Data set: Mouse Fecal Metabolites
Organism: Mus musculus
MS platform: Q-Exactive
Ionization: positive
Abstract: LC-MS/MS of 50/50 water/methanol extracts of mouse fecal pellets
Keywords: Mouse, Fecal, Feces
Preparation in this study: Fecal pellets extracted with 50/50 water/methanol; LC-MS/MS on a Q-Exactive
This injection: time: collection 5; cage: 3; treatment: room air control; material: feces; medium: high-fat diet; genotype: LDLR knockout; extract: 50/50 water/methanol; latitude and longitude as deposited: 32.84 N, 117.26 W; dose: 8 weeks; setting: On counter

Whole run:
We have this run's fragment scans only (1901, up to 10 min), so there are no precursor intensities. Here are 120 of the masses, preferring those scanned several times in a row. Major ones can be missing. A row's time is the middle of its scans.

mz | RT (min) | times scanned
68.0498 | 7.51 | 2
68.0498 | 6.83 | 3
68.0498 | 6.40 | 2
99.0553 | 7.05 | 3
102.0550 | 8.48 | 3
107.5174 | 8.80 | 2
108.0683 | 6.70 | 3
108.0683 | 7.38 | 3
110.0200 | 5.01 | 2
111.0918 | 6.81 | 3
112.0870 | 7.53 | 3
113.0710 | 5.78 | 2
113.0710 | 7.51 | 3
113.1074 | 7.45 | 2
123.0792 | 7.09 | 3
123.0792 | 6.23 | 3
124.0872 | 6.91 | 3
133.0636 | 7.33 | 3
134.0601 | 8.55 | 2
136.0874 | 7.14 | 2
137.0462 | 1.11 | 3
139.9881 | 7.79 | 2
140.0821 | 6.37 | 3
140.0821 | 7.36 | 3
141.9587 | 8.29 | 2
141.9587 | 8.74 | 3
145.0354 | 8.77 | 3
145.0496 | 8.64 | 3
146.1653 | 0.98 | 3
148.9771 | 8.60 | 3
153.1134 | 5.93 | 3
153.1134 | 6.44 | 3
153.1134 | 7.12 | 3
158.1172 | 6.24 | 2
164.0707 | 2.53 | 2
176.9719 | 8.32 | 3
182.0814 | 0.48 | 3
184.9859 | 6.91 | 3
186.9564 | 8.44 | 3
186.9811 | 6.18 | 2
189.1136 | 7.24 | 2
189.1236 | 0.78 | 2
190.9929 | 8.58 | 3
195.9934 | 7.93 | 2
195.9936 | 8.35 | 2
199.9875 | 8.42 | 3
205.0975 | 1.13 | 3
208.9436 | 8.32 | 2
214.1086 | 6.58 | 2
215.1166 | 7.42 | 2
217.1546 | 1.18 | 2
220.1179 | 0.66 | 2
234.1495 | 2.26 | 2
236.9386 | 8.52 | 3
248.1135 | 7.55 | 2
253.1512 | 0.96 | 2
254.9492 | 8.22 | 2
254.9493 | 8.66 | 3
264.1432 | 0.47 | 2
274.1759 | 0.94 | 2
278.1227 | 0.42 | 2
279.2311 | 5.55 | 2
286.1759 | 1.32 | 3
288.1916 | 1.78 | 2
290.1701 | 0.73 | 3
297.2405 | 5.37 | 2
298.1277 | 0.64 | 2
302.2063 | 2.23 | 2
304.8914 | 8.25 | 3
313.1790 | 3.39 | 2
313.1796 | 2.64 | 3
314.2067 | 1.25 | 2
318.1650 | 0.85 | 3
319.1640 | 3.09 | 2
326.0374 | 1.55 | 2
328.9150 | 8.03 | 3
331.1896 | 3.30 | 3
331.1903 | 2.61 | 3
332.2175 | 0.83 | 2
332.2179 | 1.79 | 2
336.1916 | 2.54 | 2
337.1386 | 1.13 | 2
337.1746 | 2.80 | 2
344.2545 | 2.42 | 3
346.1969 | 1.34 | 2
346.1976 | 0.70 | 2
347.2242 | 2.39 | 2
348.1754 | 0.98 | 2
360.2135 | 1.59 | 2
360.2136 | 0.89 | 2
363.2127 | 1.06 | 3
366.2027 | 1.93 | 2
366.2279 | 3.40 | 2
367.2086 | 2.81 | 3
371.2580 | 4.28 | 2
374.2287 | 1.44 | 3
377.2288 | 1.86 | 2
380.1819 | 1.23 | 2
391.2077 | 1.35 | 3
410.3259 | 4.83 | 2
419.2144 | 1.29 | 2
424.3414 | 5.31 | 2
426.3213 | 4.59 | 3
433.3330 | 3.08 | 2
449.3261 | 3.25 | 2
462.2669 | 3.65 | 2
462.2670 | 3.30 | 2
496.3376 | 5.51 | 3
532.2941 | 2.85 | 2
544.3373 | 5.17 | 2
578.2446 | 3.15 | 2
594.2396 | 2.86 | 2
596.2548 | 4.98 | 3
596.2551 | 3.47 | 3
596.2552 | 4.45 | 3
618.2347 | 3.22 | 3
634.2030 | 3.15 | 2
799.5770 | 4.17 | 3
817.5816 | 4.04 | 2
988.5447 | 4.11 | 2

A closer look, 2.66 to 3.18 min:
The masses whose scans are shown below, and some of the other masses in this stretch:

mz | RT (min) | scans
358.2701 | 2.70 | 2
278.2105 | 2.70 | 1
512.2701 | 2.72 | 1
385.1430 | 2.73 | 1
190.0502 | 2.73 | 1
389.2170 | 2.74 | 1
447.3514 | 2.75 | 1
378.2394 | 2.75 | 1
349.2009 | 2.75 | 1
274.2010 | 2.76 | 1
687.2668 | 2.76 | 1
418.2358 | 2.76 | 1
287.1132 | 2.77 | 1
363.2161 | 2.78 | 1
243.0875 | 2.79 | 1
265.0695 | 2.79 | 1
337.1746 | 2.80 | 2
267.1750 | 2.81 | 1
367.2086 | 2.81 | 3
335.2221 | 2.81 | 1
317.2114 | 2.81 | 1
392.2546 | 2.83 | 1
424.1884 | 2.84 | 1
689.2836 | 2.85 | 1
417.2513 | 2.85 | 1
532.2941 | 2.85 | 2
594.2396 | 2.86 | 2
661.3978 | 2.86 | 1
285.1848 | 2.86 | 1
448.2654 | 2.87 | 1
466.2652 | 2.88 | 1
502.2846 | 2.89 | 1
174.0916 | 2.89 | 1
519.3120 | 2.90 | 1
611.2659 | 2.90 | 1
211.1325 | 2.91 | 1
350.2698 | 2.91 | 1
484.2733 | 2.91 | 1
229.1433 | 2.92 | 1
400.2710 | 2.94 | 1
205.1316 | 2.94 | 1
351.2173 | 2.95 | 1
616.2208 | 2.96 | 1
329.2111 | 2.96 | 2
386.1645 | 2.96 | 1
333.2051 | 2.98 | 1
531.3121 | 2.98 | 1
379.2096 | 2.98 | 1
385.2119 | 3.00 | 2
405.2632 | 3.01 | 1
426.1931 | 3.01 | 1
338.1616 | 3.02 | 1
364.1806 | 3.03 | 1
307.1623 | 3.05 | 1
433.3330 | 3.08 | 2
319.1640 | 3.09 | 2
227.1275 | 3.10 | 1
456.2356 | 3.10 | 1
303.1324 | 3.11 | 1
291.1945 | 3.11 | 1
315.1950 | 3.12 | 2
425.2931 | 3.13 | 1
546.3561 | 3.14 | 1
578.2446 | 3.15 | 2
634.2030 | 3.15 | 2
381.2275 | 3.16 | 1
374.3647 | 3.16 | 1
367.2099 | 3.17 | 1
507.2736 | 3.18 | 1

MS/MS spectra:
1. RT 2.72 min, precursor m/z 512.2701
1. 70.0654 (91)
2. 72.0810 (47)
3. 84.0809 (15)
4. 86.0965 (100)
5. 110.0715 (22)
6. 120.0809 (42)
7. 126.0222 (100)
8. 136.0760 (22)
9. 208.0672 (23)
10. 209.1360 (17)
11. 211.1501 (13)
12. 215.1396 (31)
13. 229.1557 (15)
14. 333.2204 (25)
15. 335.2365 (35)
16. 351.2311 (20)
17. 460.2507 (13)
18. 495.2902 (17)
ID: Ion formula probably C26H42NO7S+. This scan alone may not settle the call. Confidence 0.74.
Fragment ions: 351.2311 = C24H31O2+; 335.2365 = C24H31O+; 333.2204 = C24H29O+; 211.1501 = C13H23S+; 209.1360 = C13H21S+; 136.0760 = C8H10NO+; 126.0222 = C2H8NO3S+; 120.0809 = C8H10N+; 86.0965 = C5H12N+; 84.0809 = C5H10N+; 72.0810 = C4H10N+; 70.0654 = C4H8N+

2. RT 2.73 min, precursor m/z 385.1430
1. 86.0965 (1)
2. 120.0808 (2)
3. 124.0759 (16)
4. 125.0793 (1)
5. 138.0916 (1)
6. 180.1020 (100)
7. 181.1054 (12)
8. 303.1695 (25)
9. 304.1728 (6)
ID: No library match. Tentative formulas, best first: C17H25N2O6S+ 0.23.

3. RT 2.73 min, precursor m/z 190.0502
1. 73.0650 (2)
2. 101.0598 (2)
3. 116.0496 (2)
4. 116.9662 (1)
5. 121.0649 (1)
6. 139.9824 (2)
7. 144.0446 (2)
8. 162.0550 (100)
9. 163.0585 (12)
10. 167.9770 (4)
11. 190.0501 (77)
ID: [M+H]+ of C10H7NO3, probably Kynurenic acid, O=C(O)c1cc(=O)c2ccccc2[nH]1. Confidence 0.78.
Fragment ions: 190.0501 = C10H8NO3+ (precursor); 162.0550 = C9H8NO2+ loss of CO
Chance of each structure for C10H7NO3 [M+H]+: Kynurenic acid, O=C(O)c1cc(=O)c2ccccc2[nH]1: 0.78; 8-hydroxy-2-quinolinecarboxylic acid, O=C(O)c1ccc2cccc(O)c2n1: 0.05; none of these: 0.17

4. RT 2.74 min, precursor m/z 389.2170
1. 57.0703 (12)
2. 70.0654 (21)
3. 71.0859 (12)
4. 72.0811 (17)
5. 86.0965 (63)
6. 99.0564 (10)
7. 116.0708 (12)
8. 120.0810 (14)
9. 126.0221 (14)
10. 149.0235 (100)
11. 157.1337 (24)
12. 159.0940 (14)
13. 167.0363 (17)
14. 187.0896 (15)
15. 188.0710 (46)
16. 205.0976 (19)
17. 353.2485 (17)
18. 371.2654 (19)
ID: Tentatively CCC(C)C(NC(=O)C(C)N)C(=O)NC(Cc1c[nH]c2ccccc12)C(=O)O or a related isomer (C20H28N4O4, [M+H]+). Confidence 0.51.
Fragment ions: 205.0976 = C11H13N2O2+; 188.0710 = C11H10NO2+; 157.1337 = C8H17N2O+; 149.0235 = C8H5O3+; 120.0810 = C8H10N+; 116.0708 = C5H10NO2+; 99.0564 = C4H7N2O+; 86.0965 = C5H12N+; 72.0811 = C4H10N+; 71.0859 = C5H11+; 70.0654 = C4H8N+; 57.0703 = C4H9+

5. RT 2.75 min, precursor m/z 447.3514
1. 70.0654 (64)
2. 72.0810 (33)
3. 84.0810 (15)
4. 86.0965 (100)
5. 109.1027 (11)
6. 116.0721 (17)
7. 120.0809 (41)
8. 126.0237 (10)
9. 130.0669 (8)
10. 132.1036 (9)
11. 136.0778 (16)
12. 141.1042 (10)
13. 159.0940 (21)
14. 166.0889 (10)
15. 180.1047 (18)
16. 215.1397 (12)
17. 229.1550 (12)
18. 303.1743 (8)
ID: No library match. No formula scored well. Low-mass fragments fit 120.0809 C8H10N+, 86.0965 C5H12N+, 84.0810 C5H10N+, 72.0810 C4H10N+, 70.0654 C4H8N+. Commonly read as 120.0809 (phenylalanine immonium), 86.0965 (leucine or isoleucine immonium), 84.0810 (lysine or pipecolate immonium), though other structures fit.

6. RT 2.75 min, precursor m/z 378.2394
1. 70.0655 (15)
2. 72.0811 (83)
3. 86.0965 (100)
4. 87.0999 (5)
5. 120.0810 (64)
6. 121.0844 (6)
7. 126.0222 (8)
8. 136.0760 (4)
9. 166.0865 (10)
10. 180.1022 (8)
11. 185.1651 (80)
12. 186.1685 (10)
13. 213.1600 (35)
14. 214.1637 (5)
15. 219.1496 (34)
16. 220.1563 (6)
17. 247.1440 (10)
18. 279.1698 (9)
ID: Likely formula C20H31N3O4 ([M+H]+, ion C20H32N3O4+). Confidence 0.97.
Fragment ions: 279.1698 = C15H23N2O3+ loss of C5H9NO; 247.1440 = C14H19N2O2+; 219.1496 = C13H19N2O+; 213.1600 = C11H21N2O2+; 185.1651 = C10H21N2O+; 180.1022 = C10H14NO2+; 166.0865 = C9H12NO2+; 136.0760 = C8H10NO+; 120.0810 = C8H10N+; 86.0965 = C5H12N+; 72.0811 = C4H10N+; 70.0655 = C4H8N+
Chance of each structure for C20H31N3O4 [M+H]+: Val-Leu-Phe, CC(C)CC(NC(=O)C(N)C(C)C)C(=O)NC(Cc1ccccc1)C(=O)O: 0.19; Val-Ile-Phe, CCC(C)C(NC(=O)C(N)C(C)C)C(=O)NC(Cc1ccccc1)C(=O)O: 0.08; none of these: 0.73

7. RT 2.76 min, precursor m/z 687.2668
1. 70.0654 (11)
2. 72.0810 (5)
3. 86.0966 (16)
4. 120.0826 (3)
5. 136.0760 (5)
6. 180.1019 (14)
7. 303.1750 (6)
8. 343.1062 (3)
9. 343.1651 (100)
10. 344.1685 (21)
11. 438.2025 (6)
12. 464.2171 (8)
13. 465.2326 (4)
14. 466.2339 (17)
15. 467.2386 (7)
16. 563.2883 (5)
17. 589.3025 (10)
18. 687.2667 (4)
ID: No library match. No formula scored well. Low-mass fragments fit 86.0966 C5H12N+, 70.0654 C4H8N+. Commonly read as 86.0966 (leucine or isoleucine immonium), though other structures fit.

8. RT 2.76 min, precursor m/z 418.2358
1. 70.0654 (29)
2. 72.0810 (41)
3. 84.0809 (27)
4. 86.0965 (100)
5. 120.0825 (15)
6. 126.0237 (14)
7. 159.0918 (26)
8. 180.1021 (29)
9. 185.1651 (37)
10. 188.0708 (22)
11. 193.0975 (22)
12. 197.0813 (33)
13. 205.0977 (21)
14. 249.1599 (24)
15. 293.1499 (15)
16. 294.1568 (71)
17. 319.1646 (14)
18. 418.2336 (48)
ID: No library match. No formula scored well. Low-mass fragments fit 159.0918 C10H11N2+, 86.0965 C5H12N+, 84.0809 C5H10N+, 72.0810 C4H10N+, 70.0654 C4H8N+. Commonly read as 159.0918 (tryptophan immonium), 86.0965 (leucine or isoleucine immonium), 84.0809 (lysine or pipecolate immonium), though other structures fit.

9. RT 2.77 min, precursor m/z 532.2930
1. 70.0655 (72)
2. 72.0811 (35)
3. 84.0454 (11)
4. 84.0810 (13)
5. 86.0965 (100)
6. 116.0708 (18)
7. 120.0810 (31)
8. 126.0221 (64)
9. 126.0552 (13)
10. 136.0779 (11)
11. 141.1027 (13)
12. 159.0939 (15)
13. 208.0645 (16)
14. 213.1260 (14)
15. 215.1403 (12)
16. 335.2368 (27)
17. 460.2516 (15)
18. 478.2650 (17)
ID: Likely formula C26H45NO8S ([M+H]+, ion C26H46NO8S+). Confidence 0.88. Likely class: Steroids and steroid derivatives. This scan alone may not settle the call.
Fragment ions: 478.2650 = C26H40NO5S+ loss of 3 H2O; 460.2516 = C26H38NO4S+; 335.2368 = C24H31O+; 213.1260 = C15H17O+; 208.0645 = C7H14NO4S+; 126.0552 = C6H8NO2+; 126.0221 = C2H8NO3S+; 120.0810 = C8H10N+; 116.0708 = C5H10NO2+; 86.0965 = C5H12N+; 84.0810 = C5H10N+; 84.0454 = C4H6NO+; 72.0811 = C4H10N+; 70.0655 = C4H8N+
Chance of each structure for C26H45NO8S [M+H]+: CC(CCC(=O)NCCS(=O)(=O)O)C1CCC2(O)C3C(O)CC4CC(O)CC(O)C4(C)C3CCC12C: 0.04; CC(CCC(=O)NCCS(=O)(=O)O)C1CCC2C3C(O)C(O)C4CC(O)CCC4(C)C3CC(O)C12C (in silico): 0.03; CC(CCC(=O)NCCS(=O)(=O)O)C1C(O)CC2C3C(O)C(O)C4CC(O)CCC4(C)C3CCC21C (in silico): 0.03; none of these: 0.90

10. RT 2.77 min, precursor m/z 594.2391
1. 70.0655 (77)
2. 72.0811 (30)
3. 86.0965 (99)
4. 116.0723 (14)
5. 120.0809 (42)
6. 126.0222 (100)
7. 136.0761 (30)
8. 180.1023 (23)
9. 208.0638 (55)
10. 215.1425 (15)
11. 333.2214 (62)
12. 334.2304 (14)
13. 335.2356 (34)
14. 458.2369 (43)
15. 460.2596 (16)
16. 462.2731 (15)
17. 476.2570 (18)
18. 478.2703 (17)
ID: Likely formula C26H43NO10S2 ([M+H]+, ion C26H44NO10S2+). This ion alone may not settle the call. Confidence 0.77.
Fragment ions: 335.2356 = C24H31O+; 333.2214 = C24H29O+; 215.1425 = C15H19O+; 208.0638 = C7H14NO4S+; 180.1023 = C10H14NO2+; 136.0761 = C8H10NO+; 126.0222 = C2H8NO3S+; 120.0809 = C8H10N+; 86.0965 = C5H12N+; 72.0811 = C4H10N+; 70.0655 = C4H8N+

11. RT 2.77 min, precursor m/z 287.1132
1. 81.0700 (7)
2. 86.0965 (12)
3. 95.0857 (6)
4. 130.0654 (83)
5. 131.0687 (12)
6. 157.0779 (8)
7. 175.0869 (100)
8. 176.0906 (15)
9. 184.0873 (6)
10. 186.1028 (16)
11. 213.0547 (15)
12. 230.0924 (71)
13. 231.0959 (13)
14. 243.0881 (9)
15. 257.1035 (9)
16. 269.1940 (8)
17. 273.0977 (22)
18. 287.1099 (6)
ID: Ion formula probably C14H15N4O3+. Confidence 0.88.
Fragment ions: 273.0977 = C13H13N4O3+ loss of CH2; 257.1035 = C13H13N4O2+ loss of CH2O; 243.0881 = C12H11N4O2+ loss of C2H4O; 230.0924 = C12H12N3O2+ loss of C2H3NO; 186.1028 = C11H12N3+; 184.0873 = C11H10N3+; 175.0869 = C10H11N2O+; 130.0654 = C9H8N+; 95.0857 = C7H11+; 81.0700 = C6H9+

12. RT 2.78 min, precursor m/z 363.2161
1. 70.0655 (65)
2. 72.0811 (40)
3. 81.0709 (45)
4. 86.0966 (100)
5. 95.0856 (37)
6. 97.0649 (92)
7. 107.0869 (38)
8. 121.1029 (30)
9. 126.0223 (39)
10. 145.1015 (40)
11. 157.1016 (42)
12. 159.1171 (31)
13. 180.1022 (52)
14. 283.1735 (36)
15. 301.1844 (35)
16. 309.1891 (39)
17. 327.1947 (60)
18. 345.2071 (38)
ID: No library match. No formula scored well. Mass differences fit H2O to 345.2071, 2 H2O to 327.1947. Low-mass fragments fit 159.1171 C12H15+, 157.1016 C12H13+, 145.1015 C11H13+, 95.0856 C7H11+, 86.0966 C5H12N+, 81.0709 C6H9+, 72.0811 C4H10N+, 70.0655 C4H8N+. Commonly read as 86.0966 (leucine or isoleucine immonium), 70.0655 (proline immonium), though other structures fit.

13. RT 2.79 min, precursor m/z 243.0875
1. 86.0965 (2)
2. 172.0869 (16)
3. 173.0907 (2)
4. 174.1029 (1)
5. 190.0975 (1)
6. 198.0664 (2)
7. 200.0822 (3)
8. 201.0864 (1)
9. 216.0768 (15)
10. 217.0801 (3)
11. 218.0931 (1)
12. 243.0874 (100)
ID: lumichrome, C12H10N4O2, [M+H]+, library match (level 2). SMILES Cc1cc2nc3[nH]c(=O)[nH]c(=O)c3nc2cc1C. Compound class: Organoheterocyclic compounds / Pteridines and derivatives.
Fragment ions: 243.0874 = C12H11N4O2+ (precursor); 216.0768 = C11H10N3O2+ loss of HCN; 200.0822 = C11H10N3O+ loss of HNCO; 198.0664 = C11H8N3O+ loss of CH3NO; 172.0869 = C10H10N3+ loss of C2HNO2

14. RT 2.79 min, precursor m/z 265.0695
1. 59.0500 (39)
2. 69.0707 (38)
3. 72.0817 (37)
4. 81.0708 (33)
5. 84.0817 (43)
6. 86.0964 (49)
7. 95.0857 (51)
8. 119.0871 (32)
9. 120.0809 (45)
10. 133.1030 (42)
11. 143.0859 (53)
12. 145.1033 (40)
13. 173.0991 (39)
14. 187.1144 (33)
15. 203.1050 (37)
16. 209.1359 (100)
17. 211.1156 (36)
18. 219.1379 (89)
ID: Appears at about the same time as scan 13, and the two masses fit one molecule, C12H10N4O2, as [M+H]+ there and [M+Na]+ here. Without that clue: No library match. No formula scored well. Low-mass fragments fit 95.0857 C7H11+, 86.0964 C5H12N+, 84.0817 C5H10N+, 81.0708 C6H9+, 72.0817 C4H10N+, 69.0707 C5H9+, 59.0500 C3H7O+. Commonly read as 86.0964 (leucine or isoleucine immonium), 84.0817 (lysine or pipecolate immonium), though other structures fit.

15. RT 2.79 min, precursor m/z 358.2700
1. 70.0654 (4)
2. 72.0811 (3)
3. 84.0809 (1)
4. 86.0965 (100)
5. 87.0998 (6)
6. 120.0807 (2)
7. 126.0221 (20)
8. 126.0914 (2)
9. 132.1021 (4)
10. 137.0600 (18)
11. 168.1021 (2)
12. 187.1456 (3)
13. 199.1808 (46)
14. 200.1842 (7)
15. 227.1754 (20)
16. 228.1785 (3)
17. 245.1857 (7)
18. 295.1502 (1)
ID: Likely formula C18H35N3O4 ([M+H]+, ion C18H36N3O4+). Confidence 0.96.
Fragment ions: 245.1857 = C12H25N2O3+; 227.1754 = C12H23N2O2+; 199.1808 = C11H23N2O+; 137.0600 = C8H9O2+; 86.0965 = C5H12N+
Chance of each structure for C18H35N3O4 [M+H]+: Leu-leu-leu, CC(C)CC(N)C(=O)NC(CC(C)C)C(=O)NC(CC(C)C)C(=O)O: 0.15; Ile-Ile-Ile, CCC(C)C(N)C(=O)NC(C(=O)NC(C(=O)O)C(C)CC)C(C)CC: 0.04; none of these: 0.81

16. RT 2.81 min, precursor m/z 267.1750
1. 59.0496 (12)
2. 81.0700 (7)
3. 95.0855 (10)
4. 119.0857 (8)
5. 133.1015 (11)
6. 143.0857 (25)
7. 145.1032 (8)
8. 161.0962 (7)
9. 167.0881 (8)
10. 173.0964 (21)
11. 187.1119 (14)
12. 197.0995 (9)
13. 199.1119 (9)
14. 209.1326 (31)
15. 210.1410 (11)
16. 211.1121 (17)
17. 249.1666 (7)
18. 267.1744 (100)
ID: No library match. No formula scored well. Mass differences fit C4H8 to 211.1121, C5H8 to 199.1119. Low-mass fragments fit 143.0857 C11H11+, 133.1015 C10H13+, 119.0857 C9H11+, 95.0855 C7H11+, 81.0700 C6H9+, 59.0496 C3H7O+.

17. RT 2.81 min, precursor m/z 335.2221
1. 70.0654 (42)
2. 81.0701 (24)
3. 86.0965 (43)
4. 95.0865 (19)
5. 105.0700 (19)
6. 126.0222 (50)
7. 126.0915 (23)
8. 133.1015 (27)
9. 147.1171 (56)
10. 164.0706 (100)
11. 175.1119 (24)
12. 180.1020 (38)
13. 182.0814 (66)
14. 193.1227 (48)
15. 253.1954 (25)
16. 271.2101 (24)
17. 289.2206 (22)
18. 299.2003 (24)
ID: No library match. No formula scored well. Mass differences fit 2 H2O to 299.2003. Low-mass fragments fit 147.1171 C11H15+, 133.1015 C10H13+, 105.0700 C8H9+, 95.0865 C7H11+, 86.0965 C5H12N+, 81.0701 C6H9+, 70.0654 C4H8N+. Commonly read as 86.0965 (leucine or isoleucine immonium), 70.0654 (proline immonium), though other structures fit.

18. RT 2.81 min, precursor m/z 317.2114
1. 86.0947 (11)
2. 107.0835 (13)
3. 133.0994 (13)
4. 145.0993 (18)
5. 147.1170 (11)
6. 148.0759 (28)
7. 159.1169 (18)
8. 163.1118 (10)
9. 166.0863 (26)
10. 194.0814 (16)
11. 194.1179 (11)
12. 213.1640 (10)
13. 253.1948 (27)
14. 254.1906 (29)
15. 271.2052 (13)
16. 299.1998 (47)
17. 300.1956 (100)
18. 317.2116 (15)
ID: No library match. No formula scored well. Mass differences fit H2O to 299.1998, CH2O2 to 271.2052, CH2O2 + H2O to 253.1948. Low-mass fragments fit 159.1169 C12H15+, 147.1170 C11H15+.

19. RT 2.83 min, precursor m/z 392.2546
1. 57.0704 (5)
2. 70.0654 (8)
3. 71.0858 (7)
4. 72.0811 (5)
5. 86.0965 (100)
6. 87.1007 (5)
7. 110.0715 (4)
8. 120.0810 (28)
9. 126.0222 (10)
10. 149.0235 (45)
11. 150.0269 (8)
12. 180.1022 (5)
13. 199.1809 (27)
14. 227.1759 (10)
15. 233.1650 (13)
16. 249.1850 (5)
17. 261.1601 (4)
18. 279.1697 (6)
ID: Tentatively Leu-Ile-Phe, CCC(C)C(NC(=O)C(N)CC(C)C)C(=O)NC(Cc1ccccc1)C(=O)O or a related isomer (C21H33N3O4, [M+H]+). Confidence 0.52. Likely class: Polypeptides.
Fragment ions: 279.1697 = C15H23N2O3+; 261.1601 = C15H21N2O2+; 249.1850 = C16H25O2+; 233.1650 = C14H21N2O+; 227.1759 = C12H23N2O2+; 199.1809 = C11H23N2O+; 180.1022 = C10H14NO2+; 149.0235 = C8H5O3+; 120.0810 = C8H10N+; 110.0715 = C5H8N3+; 86.0965 = C5H12N+; 72.0811 = C4H10N+; 71.0858 = C5H11+; 70.0654 = C4H8N+; 57.0704 = C4H9+

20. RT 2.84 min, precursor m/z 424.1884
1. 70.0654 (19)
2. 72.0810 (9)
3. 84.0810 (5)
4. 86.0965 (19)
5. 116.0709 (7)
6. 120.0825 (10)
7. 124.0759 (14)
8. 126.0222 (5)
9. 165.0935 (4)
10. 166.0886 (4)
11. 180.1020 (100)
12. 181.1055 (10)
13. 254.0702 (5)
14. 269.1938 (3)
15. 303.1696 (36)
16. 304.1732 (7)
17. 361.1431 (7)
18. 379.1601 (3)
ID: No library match. No formula scored well. Low-mass fragments fit 116.0709 C5H10NO2+, 86.0965 C5H12N+, 72.0810 C4H10N+, 70.0654 C4H8N+. Commonly read as 86.0965 (leucine or isoleucine immonium), 70.0654 (proline immonium), though other structures fit.

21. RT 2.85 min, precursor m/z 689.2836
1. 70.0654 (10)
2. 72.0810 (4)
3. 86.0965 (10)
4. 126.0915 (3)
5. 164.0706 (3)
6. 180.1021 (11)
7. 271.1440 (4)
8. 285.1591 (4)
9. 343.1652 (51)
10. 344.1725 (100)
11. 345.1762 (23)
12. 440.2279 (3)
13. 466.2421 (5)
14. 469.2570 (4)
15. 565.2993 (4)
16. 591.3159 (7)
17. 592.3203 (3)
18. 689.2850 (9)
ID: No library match. No formula scored well. Low-mass fragments fit 86.0965 C5H12N+, 70.0654 C4H8N+.

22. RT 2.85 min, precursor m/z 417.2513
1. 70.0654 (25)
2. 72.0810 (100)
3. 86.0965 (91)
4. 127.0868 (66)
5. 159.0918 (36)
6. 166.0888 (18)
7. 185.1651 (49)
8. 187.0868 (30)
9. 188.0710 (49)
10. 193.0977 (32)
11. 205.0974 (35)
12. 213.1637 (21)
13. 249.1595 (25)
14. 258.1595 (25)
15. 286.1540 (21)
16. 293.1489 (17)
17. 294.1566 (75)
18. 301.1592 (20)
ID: Tentatively CC(C)CC(NC(=O)C(N)C(C)C)C(=O)NC(Cc1c[nH]c2ccccc12)C(=O)O or a related isomer (C22H32N4O4, [M+H]+). Confidence 0.52. Likely class: Polypeptides.
Fragment ions: 301.1592 = C20H19N3+•; 294.1566 = C15H22N2O4+•; 293.1489 = C15H21N2O4+; 286.1540 = C16H20N3O2+; 258.1595 = C15H20N3O+; 249.1595 = C14H21N2O2+; 213.1637 = C16H21+; 205.0974 = C11H13N2O2+; 193.0977 = C10H13N2O2+; 188.0710 = C11H10NO2+; 187.0868 = C11H11N2O+; 185.1651 = C10H21N2O+; 159.0918 = C10H11N2+; 127.0868 = C6H11N2O+; 86.0965 = C5H12N+; 72.0810 = C4H10N+; 70.0654 = C4H8N+
Chance of each structure for C22H32N4O4 [M+H]+: CC(C)CC(NC(=O)C(N)C(C)C)C(=O)NC(Cc1c[nH]c2ccccc12)C(=O)O: 0.14; CCC(C)C(NC(=O)C(N)C(C)C)C(=O)NC(Cc1c[nH]c2ccccc12)C(=O)O: 0.05; none of these: 0.81

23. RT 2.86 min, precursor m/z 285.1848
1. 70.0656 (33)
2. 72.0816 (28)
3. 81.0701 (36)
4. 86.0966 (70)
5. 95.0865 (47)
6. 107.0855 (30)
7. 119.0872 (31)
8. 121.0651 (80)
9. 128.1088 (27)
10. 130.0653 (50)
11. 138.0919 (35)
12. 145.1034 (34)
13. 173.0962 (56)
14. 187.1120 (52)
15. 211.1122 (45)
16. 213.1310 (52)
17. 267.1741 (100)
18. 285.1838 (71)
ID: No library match. No formula scored well. Mass differences fit H2O to 267.1741. Low-mass fragments fit 107.0855 C8H11+, 95.0865 C7H11+, 86.0966 C5H12N+, 81.0701 C6H9+, 72.0816 C4H10N+, 70.0656 C4H8N+. Commonly read as 86.0966 (leucine or isoleucine immonium), 70.0656 (proline immonium), though other structures fit.

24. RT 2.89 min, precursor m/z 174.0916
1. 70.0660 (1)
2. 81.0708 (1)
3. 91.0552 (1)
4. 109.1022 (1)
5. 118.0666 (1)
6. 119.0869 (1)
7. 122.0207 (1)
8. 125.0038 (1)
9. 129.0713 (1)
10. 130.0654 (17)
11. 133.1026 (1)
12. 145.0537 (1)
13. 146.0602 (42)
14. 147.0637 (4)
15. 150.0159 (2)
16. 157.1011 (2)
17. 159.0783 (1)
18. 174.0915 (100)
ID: Ion formula C11H12NO+; adduct and structure open. Confidence 1.00.
Fragment ions: 174.0915 = C11H12NO+ (precursor); 146.0602 = C9H8NO+ loss of C2H4; 130.0654 = C9H8N+ loss of C2H4O

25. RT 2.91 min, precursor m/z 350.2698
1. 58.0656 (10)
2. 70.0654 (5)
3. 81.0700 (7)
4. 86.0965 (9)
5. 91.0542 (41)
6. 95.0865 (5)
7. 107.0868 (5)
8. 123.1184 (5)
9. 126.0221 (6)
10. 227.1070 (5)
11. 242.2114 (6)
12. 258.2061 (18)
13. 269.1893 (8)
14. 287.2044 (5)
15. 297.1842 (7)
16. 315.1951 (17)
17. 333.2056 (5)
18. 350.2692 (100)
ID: Ion formula C21H36NO3+; adduct and structure open. Confidence 0.92.
Fragment ions: 350.2692 = C21H36NO3+ (precursor); 269.1893 = C19H25O+; 258.2061 = C14H28NO3+ loss of C7H8; 242.2114 = C14H28NO2+; 107.0868 = C8H11+; 95.0865 = C7H11+; 91.0542 = C7H7+; 86.0965 = C5H12N+; 81.0700 = C6H9+; 70.0654 = C4H8N+; 58.0656 = C3H8N+

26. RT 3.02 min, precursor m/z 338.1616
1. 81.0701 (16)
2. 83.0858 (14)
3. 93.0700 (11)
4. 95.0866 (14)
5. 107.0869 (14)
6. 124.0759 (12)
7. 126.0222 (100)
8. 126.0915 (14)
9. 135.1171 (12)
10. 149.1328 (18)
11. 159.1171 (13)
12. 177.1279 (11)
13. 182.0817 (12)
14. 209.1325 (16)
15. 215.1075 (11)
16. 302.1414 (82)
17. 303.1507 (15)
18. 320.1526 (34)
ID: Likely formula C14H27NO6S ([M+H]+, ion C14H28NO6S+). Confidence 0.92.
Fragment ions: 320.1526 = C14H26NO5S+ loss of H2O; 302.1414 = C14H24NO4S+ loss of 2 H2O; 182.0817 = C9H12NO3+; 177.1279 = C12H17O+; 159.1171 = C12H15+; 149.1328 = C11H17+; 135.1171 = C10H15+; 126.0915 = C7H12NO+; 126.0222 = C2H8NO3S+; 124.0759 = C7H10NO+; 95.0866 = C7H11+; 93.0700 = C7H9+; 83.0858 = C6H11+; 81.0701 = C6H9+
Chance of each structure for C14H27NO6S [M+H]+: O=C(O)CCCCCCCCCCC(=O)NCCS(=O)(=O)O (in silico): 0.18; none of these: 0.82

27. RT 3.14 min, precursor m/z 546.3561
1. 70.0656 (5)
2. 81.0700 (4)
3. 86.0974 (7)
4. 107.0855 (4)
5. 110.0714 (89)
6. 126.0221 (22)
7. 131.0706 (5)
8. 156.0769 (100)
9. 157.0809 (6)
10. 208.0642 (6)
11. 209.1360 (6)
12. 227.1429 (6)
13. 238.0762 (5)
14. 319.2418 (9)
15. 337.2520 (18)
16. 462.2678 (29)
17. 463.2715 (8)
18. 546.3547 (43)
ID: Level 3: C30H47N3O6 | [M+H]+ | His-CA or isomer | CC(CCC(=O)NC(Cc1c[nH]cn1)C(=O)O)C1CCC2C3C(O)CC4CC(O)CCC4(C)C3CC(O)C12C.
Fragment ions: 546.3547 = C30H48N3O6+ (precursor); 337.2520 = C24H33O+; 319.2418 = C24H31+; 227.1429 = C16H19O+; 156.0769 = C6H10N3O2+; 110.0714 = C5H8N3+; 107.0855 = C8H11+; 81.0700 = C6H9+

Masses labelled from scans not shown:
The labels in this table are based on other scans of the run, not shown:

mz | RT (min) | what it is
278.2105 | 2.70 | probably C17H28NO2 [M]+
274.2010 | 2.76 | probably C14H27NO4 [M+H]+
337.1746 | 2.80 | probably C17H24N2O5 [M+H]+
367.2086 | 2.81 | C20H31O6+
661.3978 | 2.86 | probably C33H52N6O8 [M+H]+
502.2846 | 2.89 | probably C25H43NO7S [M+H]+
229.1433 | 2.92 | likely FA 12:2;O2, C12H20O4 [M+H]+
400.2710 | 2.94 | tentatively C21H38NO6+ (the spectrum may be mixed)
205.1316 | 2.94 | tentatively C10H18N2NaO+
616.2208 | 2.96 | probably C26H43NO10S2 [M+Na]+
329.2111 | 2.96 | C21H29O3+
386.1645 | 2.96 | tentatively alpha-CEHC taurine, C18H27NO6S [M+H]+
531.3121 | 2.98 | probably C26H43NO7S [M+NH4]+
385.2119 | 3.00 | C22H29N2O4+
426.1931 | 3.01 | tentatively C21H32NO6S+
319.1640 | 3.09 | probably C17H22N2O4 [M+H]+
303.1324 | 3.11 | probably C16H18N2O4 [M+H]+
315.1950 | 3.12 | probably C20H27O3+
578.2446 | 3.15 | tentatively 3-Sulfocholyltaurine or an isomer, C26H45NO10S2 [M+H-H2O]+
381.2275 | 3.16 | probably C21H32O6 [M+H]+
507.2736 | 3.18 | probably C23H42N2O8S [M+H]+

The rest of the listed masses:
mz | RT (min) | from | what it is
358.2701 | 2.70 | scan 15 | probably C18H35N3O4 [M+H]+
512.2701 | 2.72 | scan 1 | tentatively C26H42NO7S+
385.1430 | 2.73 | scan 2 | unknown
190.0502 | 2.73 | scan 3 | likely Kynurenic acid, C10H7NO3 [M+H]+
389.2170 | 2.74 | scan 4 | tentatively CCC(C)C(NC(=O)C(C)N)C(=O)NC(Cc1c[nH]c2ccccc12)C(=O)O or an isomer, C20H28N4O4 [M+H]+
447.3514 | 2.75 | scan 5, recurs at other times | unknown (perhaps background, or a peak's tail)
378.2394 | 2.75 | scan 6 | probably C20H31N3O4 [M+H]+
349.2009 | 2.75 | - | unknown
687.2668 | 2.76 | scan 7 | unknown
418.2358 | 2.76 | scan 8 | unknown
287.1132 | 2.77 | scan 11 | tentatively C14H15N4O3+
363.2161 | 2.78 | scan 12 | unknown
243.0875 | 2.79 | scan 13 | putatively lumichrome, C12H10N4O2 [M+H]+
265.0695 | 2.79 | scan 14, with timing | probably [M+Na]+ of the molecule that gives 243.0875 (putatively lumichrome)
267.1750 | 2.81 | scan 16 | unknown
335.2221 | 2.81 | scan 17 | unknown
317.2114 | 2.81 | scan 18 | unknown
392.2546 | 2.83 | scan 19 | tentatively Leu-Ile-Phe or an isomer, C21H33N3O4 [M+H]+
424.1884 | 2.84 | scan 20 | unknown
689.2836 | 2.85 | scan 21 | unknown
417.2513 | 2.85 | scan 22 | tentatively CC(C)CC(NC(=O)C(N)C(C)C)C(=O)NC(Cc1c[nH]c2ccccc12)C(=O)O or an isomer, C22H32N4O4 [M+H]+
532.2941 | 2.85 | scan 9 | probably C26H45NO8S [M+H]+
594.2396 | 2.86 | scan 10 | probably C26H43NO10S2 [M+H]+
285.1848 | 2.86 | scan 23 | unknown
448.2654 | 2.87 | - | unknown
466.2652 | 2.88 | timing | probably [M+H-2H2O]+ of the molecule that gives 502.2846 (C25H43NO7S)
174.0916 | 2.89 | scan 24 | C11H12NO+
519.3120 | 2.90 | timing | probably [M+NH4]+ of the molecule that gives 502.2846 (C25H43NO7S)
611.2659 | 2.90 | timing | probably [M+NH4]+ of the molecule that gives 594.2396 (C26H43NO10S2)
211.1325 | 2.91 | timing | probably [M+H-H2O]+ of the molecule that gives 229.1433 (likely FA 12:2;O2)
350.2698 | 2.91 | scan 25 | C21H36NO3+
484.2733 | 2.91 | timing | probably [M+H-H2O]+ of the molecule that gives 502.2846 (C25H43NO7S)
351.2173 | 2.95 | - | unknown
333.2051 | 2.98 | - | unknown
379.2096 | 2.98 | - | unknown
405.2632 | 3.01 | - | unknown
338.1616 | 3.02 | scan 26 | probably C14H27NO6S [M+H]+
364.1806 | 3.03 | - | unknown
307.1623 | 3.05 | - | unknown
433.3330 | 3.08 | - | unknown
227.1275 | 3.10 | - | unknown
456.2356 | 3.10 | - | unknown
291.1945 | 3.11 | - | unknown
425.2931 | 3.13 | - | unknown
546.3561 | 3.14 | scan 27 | tentatively His-CA or an isomer, C30H47N3O6 [M+H]+
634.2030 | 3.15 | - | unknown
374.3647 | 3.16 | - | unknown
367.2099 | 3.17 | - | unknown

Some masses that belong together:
- At 2.79 min, 2 masses probably come from one molecule, putatively lumichrome (C12H10N4O2): 243.0875 [M+H]+ and 265.0695 [M+Na]+.
- At 2.86 min, 2 masses probably come from one molecule, C26H43NO10S2: 594.2396 [M+H]+ and 611.2659 [M+NH4]+.
- At 2.89 min, 4 masses probably come from one molecule, C25H43NO7S: 502.2846 [M+H]+, 519.3120 [M+NH4]+, 484.2733 [M+H-H2O]+ and 466.2652 [M+H-2H2O]+.
- At 2.92 min, 2 masses probably come from one molecule, likely FA 12:2;O2 (C12H20O4): 229.1433 [M+H]+ and 211.1325 [M+H-H2O]+.